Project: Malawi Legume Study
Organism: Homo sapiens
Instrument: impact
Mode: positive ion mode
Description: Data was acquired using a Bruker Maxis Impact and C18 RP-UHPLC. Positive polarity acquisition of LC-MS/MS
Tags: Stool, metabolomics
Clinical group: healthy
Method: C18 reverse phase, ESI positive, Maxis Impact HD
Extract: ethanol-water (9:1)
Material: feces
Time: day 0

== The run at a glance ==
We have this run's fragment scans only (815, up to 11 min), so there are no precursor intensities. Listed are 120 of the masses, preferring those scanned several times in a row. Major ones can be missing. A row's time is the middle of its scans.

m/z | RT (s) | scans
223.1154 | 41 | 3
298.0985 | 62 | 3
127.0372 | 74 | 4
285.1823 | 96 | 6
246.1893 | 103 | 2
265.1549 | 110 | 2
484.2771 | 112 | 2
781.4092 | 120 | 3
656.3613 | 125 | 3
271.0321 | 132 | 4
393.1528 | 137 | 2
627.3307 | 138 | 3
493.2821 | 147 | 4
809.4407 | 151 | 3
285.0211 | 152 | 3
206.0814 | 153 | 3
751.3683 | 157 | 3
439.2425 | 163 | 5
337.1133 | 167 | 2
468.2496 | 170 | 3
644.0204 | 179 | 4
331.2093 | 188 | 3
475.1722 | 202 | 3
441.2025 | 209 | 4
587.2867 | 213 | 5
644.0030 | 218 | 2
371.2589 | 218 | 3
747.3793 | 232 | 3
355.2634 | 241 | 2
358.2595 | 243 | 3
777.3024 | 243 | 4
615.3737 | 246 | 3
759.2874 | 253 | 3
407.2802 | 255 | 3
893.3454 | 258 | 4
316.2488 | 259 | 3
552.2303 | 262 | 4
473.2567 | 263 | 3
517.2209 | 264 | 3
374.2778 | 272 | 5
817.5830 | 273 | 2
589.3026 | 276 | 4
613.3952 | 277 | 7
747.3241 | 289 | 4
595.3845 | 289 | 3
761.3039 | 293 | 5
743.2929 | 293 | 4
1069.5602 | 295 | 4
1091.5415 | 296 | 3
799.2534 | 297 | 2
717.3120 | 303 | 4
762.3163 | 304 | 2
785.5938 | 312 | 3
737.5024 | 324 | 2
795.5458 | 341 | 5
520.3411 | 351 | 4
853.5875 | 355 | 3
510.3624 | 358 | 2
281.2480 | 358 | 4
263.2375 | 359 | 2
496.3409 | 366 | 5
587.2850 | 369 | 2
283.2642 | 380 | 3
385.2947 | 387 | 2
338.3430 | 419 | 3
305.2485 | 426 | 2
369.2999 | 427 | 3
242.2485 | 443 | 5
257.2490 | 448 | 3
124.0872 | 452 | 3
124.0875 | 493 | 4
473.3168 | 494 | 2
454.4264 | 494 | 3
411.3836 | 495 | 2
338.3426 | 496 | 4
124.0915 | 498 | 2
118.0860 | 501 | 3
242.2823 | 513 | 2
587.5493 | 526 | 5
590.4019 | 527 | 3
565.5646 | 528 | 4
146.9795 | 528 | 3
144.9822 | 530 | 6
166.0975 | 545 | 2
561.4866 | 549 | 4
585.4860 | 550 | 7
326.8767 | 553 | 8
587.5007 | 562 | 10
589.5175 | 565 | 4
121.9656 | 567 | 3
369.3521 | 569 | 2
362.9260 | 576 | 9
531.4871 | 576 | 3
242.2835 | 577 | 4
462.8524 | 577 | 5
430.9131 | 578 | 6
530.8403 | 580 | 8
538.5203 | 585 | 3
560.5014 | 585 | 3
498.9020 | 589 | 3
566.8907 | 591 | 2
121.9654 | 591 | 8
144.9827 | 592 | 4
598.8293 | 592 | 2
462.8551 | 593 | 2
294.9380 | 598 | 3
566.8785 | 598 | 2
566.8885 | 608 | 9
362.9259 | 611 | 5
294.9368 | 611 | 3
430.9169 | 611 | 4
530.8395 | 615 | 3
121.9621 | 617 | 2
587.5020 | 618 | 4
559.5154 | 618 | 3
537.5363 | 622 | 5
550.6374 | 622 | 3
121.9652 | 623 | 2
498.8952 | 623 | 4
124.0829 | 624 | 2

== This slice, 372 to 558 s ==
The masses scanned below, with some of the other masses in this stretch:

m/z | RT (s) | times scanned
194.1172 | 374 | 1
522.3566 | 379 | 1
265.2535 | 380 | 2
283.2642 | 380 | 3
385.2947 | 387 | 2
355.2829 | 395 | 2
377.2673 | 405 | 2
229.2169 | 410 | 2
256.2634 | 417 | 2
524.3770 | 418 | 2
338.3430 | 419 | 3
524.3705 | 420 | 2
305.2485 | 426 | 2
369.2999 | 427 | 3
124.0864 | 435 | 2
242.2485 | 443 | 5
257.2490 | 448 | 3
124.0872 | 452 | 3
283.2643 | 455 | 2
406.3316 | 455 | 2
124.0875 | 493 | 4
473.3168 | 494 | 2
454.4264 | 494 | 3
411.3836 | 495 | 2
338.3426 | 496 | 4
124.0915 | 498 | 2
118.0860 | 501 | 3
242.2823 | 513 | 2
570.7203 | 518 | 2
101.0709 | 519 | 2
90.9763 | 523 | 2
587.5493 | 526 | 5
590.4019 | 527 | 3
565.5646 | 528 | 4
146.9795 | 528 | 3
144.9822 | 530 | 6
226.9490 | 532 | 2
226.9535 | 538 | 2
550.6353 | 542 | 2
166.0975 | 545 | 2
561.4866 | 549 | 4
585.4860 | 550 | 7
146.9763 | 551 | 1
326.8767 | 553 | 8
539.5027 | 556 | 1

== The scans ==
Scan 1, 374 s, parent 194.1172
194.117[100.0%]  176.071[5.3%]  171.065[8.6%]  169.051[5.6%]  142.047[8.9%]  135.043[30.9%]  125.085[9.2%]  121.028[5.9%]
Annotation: Likely formula C11H15NO2 ([M+H]+, ion C11H16NO2+). Confidence 0.94.
Annotated peaks: 121.028 = C7H5O2+ (loss of C4H11N); 135.043 = C8H7O2+ (loss of C3H9N); 194.117 = C11H16NO2+ precursor
Chance of each structure for C11H15NO2 [M+H]+: 1,3-Benzodioxolylbutanamine, CCC(N)Cc1ccc2c(c1)OCO2: 8%; CC(N)CCc1ccc2cc1OCO2: 3%; none of these: 89%

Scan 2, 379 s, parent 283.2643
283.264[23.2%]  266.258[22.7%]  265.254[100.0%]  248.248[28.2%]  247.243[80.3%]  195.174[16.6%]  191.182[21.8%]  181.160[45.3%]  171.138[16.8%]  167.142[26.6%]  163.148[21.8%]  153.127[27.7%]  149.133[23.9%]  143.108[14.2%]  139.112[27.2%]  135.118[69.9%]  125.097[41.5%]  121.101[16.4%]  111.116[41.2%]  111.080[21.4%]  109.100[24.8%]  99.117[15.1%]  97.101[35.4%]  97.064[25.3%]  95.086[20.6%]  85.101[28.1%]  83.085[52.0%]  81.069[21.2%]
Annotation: Ion formula C18H35O2+; adduct and structure open. Confidence 1.00.
Annotated peaks: 81.069 = C6H9+; 83.085 = C6H11+; 85.101 = C6H13+ (loss of C12H22O2); 95.086 = C7H11+ (loss of C11H24O2); 97.064 = C6H9O+ (loss of C12H26O); 97.101 = C7H13+ (loss of C11H22O2); 99.117 = C7H15+ (loss of C11H20O2); 109.100 = C8H13+ (loss of C10H22O2); 111.080 = C7H11O+ (loss of C11H24O); 111.116 = C8H15+ (loss of C10H20O2); 121.101 = C9H13+; 125.097 = C8H13O+ (loss of C10H22O); 135.118 = C10H15+; 139.112 = C9H15O+ (loss of C9H20O); 143.108 = C8H15O2+ (loss of C10H20); 149.133 = C11H17+; 153.127 = C10H17O+ (loss of C8H18O); 167.142 = C11H19O+ (loss of C7H16O); 171.138 = C10H19O2+ (loss of C8H16); 195.174 = C13H23O+ (loss of C5H12O); 247.243 = C18H31+ (loss of 2 H2O); 265.254 = C18H33O+ (loss of H2O); 283.264 = C18H35O2+ precursor

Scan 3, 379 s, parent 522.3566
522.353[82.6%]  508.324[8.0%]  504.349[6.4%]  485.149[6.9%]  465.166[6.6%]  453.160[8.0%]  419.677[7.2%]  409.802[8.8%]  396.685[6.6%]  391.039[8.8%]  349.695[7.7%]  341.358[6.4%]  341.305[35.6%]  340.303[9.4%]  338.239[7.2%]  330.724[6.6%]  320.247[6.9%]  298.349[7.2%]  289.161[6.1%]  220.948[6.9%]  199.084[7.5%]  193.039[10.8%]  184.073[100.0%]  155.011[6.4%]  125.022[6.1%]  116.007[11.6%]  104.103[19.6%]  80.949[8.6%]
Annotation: Ion formula C26H53NO7P+; adduct and structure open. Confidence 0.98. Likely class: Glycerophospholipids.
Annotated peaks: 155.011 = C3H8O5P+; 184.073 = C5H15NO4P+; 298.349 = C20H44N+; 341.305 = C21H41O3+ (loss of C5H12NO4P); 504.349 = C26H51NO6P+ (loss of H2O); 522.353 = C26H53NO7P+ precursor

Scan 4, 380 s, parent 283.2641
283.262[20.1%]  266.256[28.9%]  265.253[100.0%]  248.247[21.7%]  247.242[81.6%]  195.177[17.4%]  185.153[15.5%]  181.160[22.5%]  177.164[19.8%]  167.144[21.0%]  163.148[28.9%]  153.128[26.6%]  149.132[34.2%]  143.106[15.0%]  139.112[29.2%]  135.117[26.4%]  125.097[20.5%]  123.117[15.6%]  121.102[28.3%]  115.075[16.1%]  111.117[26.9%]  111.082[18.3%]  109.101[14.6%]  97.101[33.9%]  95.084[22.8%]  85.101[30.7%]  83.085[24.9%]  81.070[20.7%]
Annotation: Ion formula C18H35O2+; adduct and structure open. Confidence 1.00.
Annotated peaks: 81.070 = C6H9+; 83.085 = C6H11+; 85.101 = C6H13+ (loss of C12H22O2); 95.084 = C7H11+ (loss of C11H24O2); 97.101 = C7H13+ (loss of C11H22O2); 109.101 = C8H13+ (loss of C10H22O2); 111.117 = C8H15+ (loss of C10H20O2); 115.075 = C6H11O2+ (loss of C12H24); 121.102 = C9H13+; 123.117 = C9H15+ (loss of C9H20O2); 125.097 = C8H13O+ (loss of C10H22O); 135.117 = C10H15+; 139.112 = C9H15O+ (loss of C9H20O); 143.106 = C8H15O2+ (loss of C10H20); 149.132 = C11H17+; 153.128 = C10H17O+ (loss of C8H18O); 167.144 = C11H19O+ (loss of C7H16O); 181.160 = C12H21O+ (loss of C6H14O); 185.153 = C11H21O2+ (loss of C7H14); 247.242 = C18H31+ (loss of 2 H2O); 265.253 = C18H33O+ (loss of H2O); 283.262 = C18H35O2+ precursor

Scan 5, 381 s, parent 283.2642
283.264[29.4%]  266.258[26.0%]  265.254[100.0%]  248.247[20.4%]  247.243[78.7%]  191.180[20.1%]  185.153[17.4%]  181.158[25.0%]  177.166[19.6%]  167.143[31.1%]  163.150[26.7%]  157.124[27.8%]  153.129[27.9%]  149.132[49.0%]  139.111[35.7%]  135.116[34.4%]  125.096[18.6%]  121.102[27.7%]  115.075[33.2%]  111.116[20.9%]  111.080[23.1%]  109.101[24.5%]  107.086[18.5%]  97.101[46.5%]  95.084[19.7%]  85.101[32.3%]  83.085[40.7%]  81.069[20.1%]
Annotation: Ion formula C18H35O2+; adduct and structure open. Confidence 1.00. Likely class: Fatty Acyls.
Annotated peaks: 81.069 = C6H9+; 83.085 = C6H11+; 85.101 = C6H13+ (loss of C12H22O2); 95.084 = C7H11+ (loss of C11H24O2); 97.101 = C7H13+ (loss of C11H22O2); 107.086 = C8H11+; 109.101 = C8H13+ (loss of C10H22O2); 111.080 = C7H11O+ (loss of C11H24O); 111.116 = C8H15+ (loss of C10H20O2); 115.075 = C6H11O2+ (loss of C12H24); 121.102 = C9H13+; 125.096 = C8H13O+ (loss of C10H22O); 135.116 = C10H15+; 139.111 = C9H15O+ (loss of C9H20O); 149.132 = C11H17+; 153.129 = C10H17O+ (loss of C8H18O); 167.143 = C11H19O+ (loss of C7H16O); 181.158 = C12H21O+ (loss of C6H14O); 185.153 = C11H21O2+ (loss of C7H14); 247.243 = C18H31+ (loss of 2 H2O); 265.254 = C18H33O+ (loss of H2O); 283.264 = C18H35O2+ precursor

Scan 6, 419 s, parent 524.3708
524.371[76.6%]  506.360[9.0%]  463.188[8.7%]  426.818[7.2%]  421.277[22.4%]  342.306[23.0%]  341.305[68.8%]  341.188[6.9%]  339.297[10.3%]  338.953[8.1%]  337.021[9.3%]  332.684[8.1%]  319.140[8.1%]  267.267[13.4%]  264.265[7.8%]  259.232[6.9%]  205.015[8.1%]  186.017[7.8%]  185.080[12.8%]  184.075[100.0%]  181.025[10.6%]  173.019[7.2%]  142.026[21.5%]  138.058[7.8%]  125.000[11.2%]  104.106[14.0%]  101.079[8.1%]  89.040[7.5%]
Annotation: lysophosphatidylcholine; LPC 18:0; C26H54NO7P; [M+H]+.
Annotated peaks: 104.106 = C5H14NO+; 125.000 = C2H6O4P+; 142.026 = C2H9NO4P+; 181.025 = C5H10O5P+; 186.017 = C3H9NO6P+; 267.267 = C18H35O+; 341.305 = C21H41O3+ (loss of C5H14NO4P); 506.360 = C26H53NO6P+ (loss of H2O); 524.371 = C26H55NO7P+ precursor

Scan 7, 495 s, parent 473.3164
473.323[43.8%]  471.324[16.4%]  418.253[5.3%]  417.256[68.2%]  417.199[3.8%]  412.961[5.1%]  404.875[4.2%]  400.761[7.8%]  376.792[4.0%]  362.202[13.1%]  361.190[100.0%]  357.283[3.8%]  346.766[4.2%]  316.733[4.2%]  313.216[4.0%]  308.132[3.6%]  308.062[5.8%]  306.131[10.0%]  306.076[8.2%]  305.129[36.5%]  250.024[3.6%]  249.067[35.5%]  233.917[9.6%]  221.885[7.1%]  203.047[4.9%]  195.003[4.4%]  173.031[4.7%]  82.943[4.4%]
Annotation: Likely formula C29H45O3P ([M+H]+, ion C29H46O3P+). Confidence 0.90. Likely class: Benzene and substituted derivatives.
Annotated peaks: 249.067 = C13H14O3P+; 305.129 = C17H22O3P+ (loss of C12H24); 361.190 = C21H30O3P+ (loss of C8H16); 417.256 = C25H38O3P+ (loss of C4H8); 473.323 = C29H46O3P+ precursor
Chance of each structure for C29H45O3P [M+H]+: CC(C)(C)c1ccc(OP(C)(=O)Oc2ccc(C(C)(C)C)cc2C(C)(C)C)c(C(C)(C)C)c1: 25%; bis(2,4-ditert-butylphenyl) methyl phosphite, COP(Oc1ccc(C(C)(C)C)cc1C(C)(C)C)Oc1ccc(C(C)(C)C)cc1C(C)(C)C: 14%; Cc1cc(C(C)(C)C)c(OP(O)Oc2ccc(C(C)(C)C)cc2C(C)(C)C)c(C(C)(C)C)c1: 11%; none of these: 50%

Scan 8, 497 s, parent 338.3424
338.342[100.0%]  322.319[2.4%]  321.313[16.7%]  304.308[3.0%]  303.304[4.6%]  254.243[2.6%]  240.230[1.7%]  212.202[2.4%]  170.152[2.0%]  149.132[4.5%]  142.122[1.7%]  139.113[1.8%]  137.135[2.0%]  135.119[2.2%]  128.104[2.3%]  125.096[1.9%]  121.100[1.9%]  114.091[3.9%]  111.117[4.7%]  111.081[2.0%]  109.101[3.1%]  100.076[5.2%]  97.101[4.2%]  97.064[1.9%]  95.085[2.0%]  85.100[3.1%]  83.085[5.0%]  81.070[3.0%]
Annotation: Likely formula C22H43NO ([M+H]+, ion C22H44NO+). Confidence 0.97. Likely class: Fatty Acyls.
Annotated peaks: 81.070 = C6H9+; 83.085 = C6H11+; 85.100 = C6H13+; 95.085 = C7H11+; 97.064 = C6H9O+; 97.101 = C7H13+; 100.076 = C5H10NO+; 109.101 = C8H13+; 111.081 = C7H11O+; 111.117 = C8H15+; 114.091 = C6H12NO+; 121.100 = C9H13+; 125.096 = C8H13O+; 139.113 = C9H15O+ (loss of C13H29N); 142.122 = C8H16NO+ (loss of C14H28); 149.132 = C11H17+; 212.202 = C13H26NO+ (loss of C9H18); 303.304 = C22H39+ (loss of H2O + NH3); 321.313 = C22H41O+ (loss of NH3); 338.342 = C22H44NO+ precursor

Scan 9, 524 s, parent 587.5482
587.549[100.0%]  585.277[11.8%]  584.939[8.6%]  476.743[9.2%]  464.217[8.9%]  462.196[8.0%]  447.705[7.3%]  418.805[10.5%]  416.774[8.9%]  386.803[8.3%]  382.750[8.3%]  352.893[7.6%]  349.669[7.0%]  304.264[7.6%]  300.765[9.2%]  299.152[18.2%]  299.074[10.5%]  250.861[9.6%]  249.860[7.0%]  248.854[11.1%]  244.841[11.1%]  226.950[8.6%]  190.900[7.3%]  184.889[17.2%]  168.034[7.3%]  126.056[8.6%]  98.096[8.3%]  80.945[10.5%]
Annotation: Best ion formula, uncertain: C36H72N2NaO2+. This ion alone may not settle the call.

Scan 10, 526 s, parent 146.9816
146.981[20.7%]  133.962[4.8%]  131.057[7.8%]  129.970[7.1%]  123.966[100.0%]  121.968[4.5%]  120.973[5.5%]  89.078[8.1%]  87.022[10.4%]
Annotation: Likely inorganic or metal-containing ion. Confidence 0.80.

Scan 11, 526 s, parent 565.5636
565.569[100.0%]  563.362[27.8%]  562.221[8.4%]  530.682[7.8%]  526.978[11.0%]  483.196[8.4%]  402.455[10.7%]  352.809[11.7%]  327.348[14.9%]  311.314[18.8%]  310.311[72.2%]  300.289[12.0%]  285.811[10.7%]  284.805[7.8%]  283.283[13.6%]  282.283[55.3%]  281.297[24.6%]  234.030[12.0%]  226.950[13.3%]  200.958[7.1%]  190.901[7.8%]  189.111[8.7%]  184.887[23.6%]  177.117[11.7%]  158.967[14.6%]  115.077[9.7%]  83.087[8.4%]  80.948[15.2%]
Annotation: Best ion formula, uncertain: C36H73N2O2+. A better scan would help confirm this.

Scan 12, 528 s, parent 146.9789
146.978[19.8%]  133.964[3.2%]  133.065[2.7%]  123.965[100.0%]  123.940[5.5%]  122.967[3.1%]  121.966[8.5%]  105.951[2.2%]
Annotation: Likely inorganic or metal-containing ion. Confidence 0.80.

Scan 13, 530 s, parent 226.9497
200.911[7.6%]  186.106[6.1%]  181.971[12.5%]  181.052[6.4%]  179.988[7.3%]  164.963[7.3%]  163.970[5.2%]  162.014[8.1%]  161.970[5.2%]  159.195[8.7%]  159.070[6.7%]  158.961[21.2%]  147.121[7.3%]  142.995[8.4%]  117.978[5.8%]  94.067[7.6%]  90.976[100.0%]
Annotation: Likely salt cluster ion. A better scan would help confirm this. Confidence 0.92.

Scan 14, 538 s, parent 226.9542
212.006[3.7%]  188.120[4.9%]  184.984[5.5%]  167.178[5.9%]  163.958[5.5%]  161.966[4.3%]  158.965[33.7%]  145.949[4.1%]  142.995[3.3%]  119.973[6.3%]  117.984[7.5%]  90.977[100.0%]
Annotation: Likely salt cluster ion. Confidence 0.80.

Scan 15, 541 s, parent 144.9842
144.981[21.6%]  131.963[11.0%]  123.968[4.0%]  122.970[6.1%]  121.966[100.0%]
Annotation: Best ion formula, uncertain: C5H2N2NaS+. A better scan would help confirm this. Much of the strong signal is not assigned to this ion.

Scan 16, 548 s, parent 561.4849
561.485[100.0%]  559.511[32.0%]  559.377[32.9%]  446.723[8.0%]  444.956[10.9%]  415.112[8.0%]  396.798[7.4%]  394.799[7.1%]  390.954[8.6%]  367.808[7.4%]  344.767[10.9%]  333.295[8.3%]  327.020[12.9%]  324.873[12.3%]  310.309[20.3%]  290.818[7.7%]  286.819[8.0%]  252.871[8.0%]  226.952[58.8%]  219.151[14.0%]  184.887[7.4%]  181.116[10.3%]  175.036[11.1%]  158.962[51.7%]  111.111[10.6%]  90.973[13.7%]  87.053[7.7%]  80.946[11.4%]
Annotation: Best ion formula, uncertain: C34H66NaO4+. This ion alone may not settle the call. Much of the strong signal is not assigned to this ion.

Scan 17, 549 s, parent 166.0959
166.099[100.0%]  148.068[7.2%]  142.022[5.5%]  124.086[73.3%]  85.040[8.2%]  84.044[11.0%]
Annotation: Losses from the precursor: C2H2O to 124.086. By mass alone: 85.040 C3H5N2O+, 84.044 C4H6NO+.

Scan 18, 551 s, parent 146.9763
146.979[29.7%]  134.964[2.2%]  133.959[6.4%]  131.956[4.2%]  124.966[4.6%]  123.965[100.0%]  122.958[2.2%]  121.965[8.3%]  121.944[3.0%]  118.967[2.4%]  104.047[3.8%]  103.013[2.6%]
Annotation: Likely inorganic or metal-containing ion. Confidence 0.80.

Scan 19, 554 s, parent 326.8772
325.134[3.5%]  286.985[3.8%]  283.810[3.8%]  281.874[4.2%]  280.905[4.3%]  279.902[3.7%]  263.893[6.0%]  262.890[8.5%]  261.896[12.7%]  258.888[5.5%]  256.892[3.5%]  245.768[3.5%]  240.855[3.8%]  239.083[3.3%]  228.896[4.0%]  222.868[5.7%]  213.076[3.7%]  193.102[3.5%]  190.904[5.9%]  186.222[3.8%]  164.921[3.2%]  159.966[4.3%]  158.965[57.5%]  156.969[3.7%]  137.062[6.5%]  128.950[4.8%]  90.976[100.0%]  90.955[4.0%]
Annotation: Reads as salt cluster ion (C2H4O4Cl2F3Na3K+). A better scan would help confirm this. Confidence 0.92.

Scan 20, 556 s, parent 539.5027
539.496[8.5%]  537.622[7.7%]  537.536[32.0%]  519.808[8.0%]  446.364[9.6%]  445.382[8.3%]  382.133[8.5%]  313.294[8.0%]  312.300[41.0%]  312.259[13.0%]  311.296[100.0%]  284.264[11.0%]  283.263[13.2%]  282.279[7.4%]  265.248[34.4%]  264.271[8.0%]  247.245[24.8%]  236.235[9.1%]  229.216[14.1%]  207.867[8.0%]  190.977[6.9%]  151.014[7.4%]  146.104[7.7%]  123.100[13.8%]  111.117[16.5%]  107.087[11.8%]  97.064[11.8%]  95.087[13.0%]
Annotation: Best ion formula, uncertain: C34H67O4+.

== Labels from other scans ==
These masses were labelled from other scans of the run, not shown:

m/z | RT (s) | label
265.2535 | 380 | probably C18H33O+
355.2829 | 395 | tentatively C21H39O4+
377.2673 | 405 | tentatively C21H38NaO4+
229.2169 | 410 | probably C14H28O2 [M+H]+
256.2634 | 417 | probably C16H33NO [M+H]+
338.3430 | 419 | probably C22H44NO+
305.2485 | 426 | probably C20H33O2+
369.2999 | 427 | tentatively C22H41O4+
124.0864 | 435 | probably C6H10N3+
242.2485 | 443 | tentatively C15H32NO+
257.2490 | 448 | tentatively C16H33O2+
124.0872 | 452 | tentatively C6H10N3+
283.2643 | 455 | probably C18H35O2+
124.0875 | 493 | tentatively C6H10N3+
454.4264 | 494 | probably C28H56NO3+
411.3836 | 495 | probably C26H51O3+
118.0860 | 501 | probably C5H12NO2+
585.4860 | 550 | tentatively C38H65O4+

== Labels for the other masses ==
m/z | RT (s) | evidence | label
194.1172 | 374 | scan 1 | probably C11H15NO2 [M+H]+
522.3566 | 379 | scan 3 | C26H53NO7P+
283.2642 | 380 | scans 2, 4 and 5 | C18H35O2+
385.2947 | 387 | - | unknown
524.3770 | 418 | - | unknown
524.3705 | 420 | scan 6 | LPC 18:0, C26H54NO7P [M+H]+
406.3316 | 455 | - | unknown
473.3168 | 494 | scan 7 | probably C29H45O3P [M+H]+
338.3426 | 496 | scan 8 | probably C22H43NO [M+H]+
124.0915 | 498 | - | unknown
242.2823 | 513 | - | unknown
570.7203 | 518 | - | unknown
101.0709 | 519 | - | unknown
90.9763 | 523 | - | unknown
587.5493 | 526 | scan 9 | tentatively C36H72N2NaO2+
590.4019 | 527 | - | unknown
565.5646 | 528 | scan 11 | tentatively C36H73N2O2+
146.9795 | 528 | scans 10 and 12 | probably an inorganic or metal-containing ion
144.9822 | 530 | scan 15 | tentatively C5H2N2NaS+ (the spectrum may be mixed)
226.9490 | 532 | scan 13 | probably a salt cluster ion
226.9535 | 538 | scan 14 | probably a salt cluster ion
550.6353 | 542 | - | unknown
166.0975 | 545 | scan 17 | unknown
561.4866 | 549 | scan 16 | tentatively C34H66NaO4+ (the spectrum may be mixed)
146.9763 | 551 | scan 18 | probably an inorganic or metal-containing ion
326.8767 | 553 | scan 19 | probably a salt cluster ion
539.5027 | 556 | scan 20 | tentatively C34H67O4+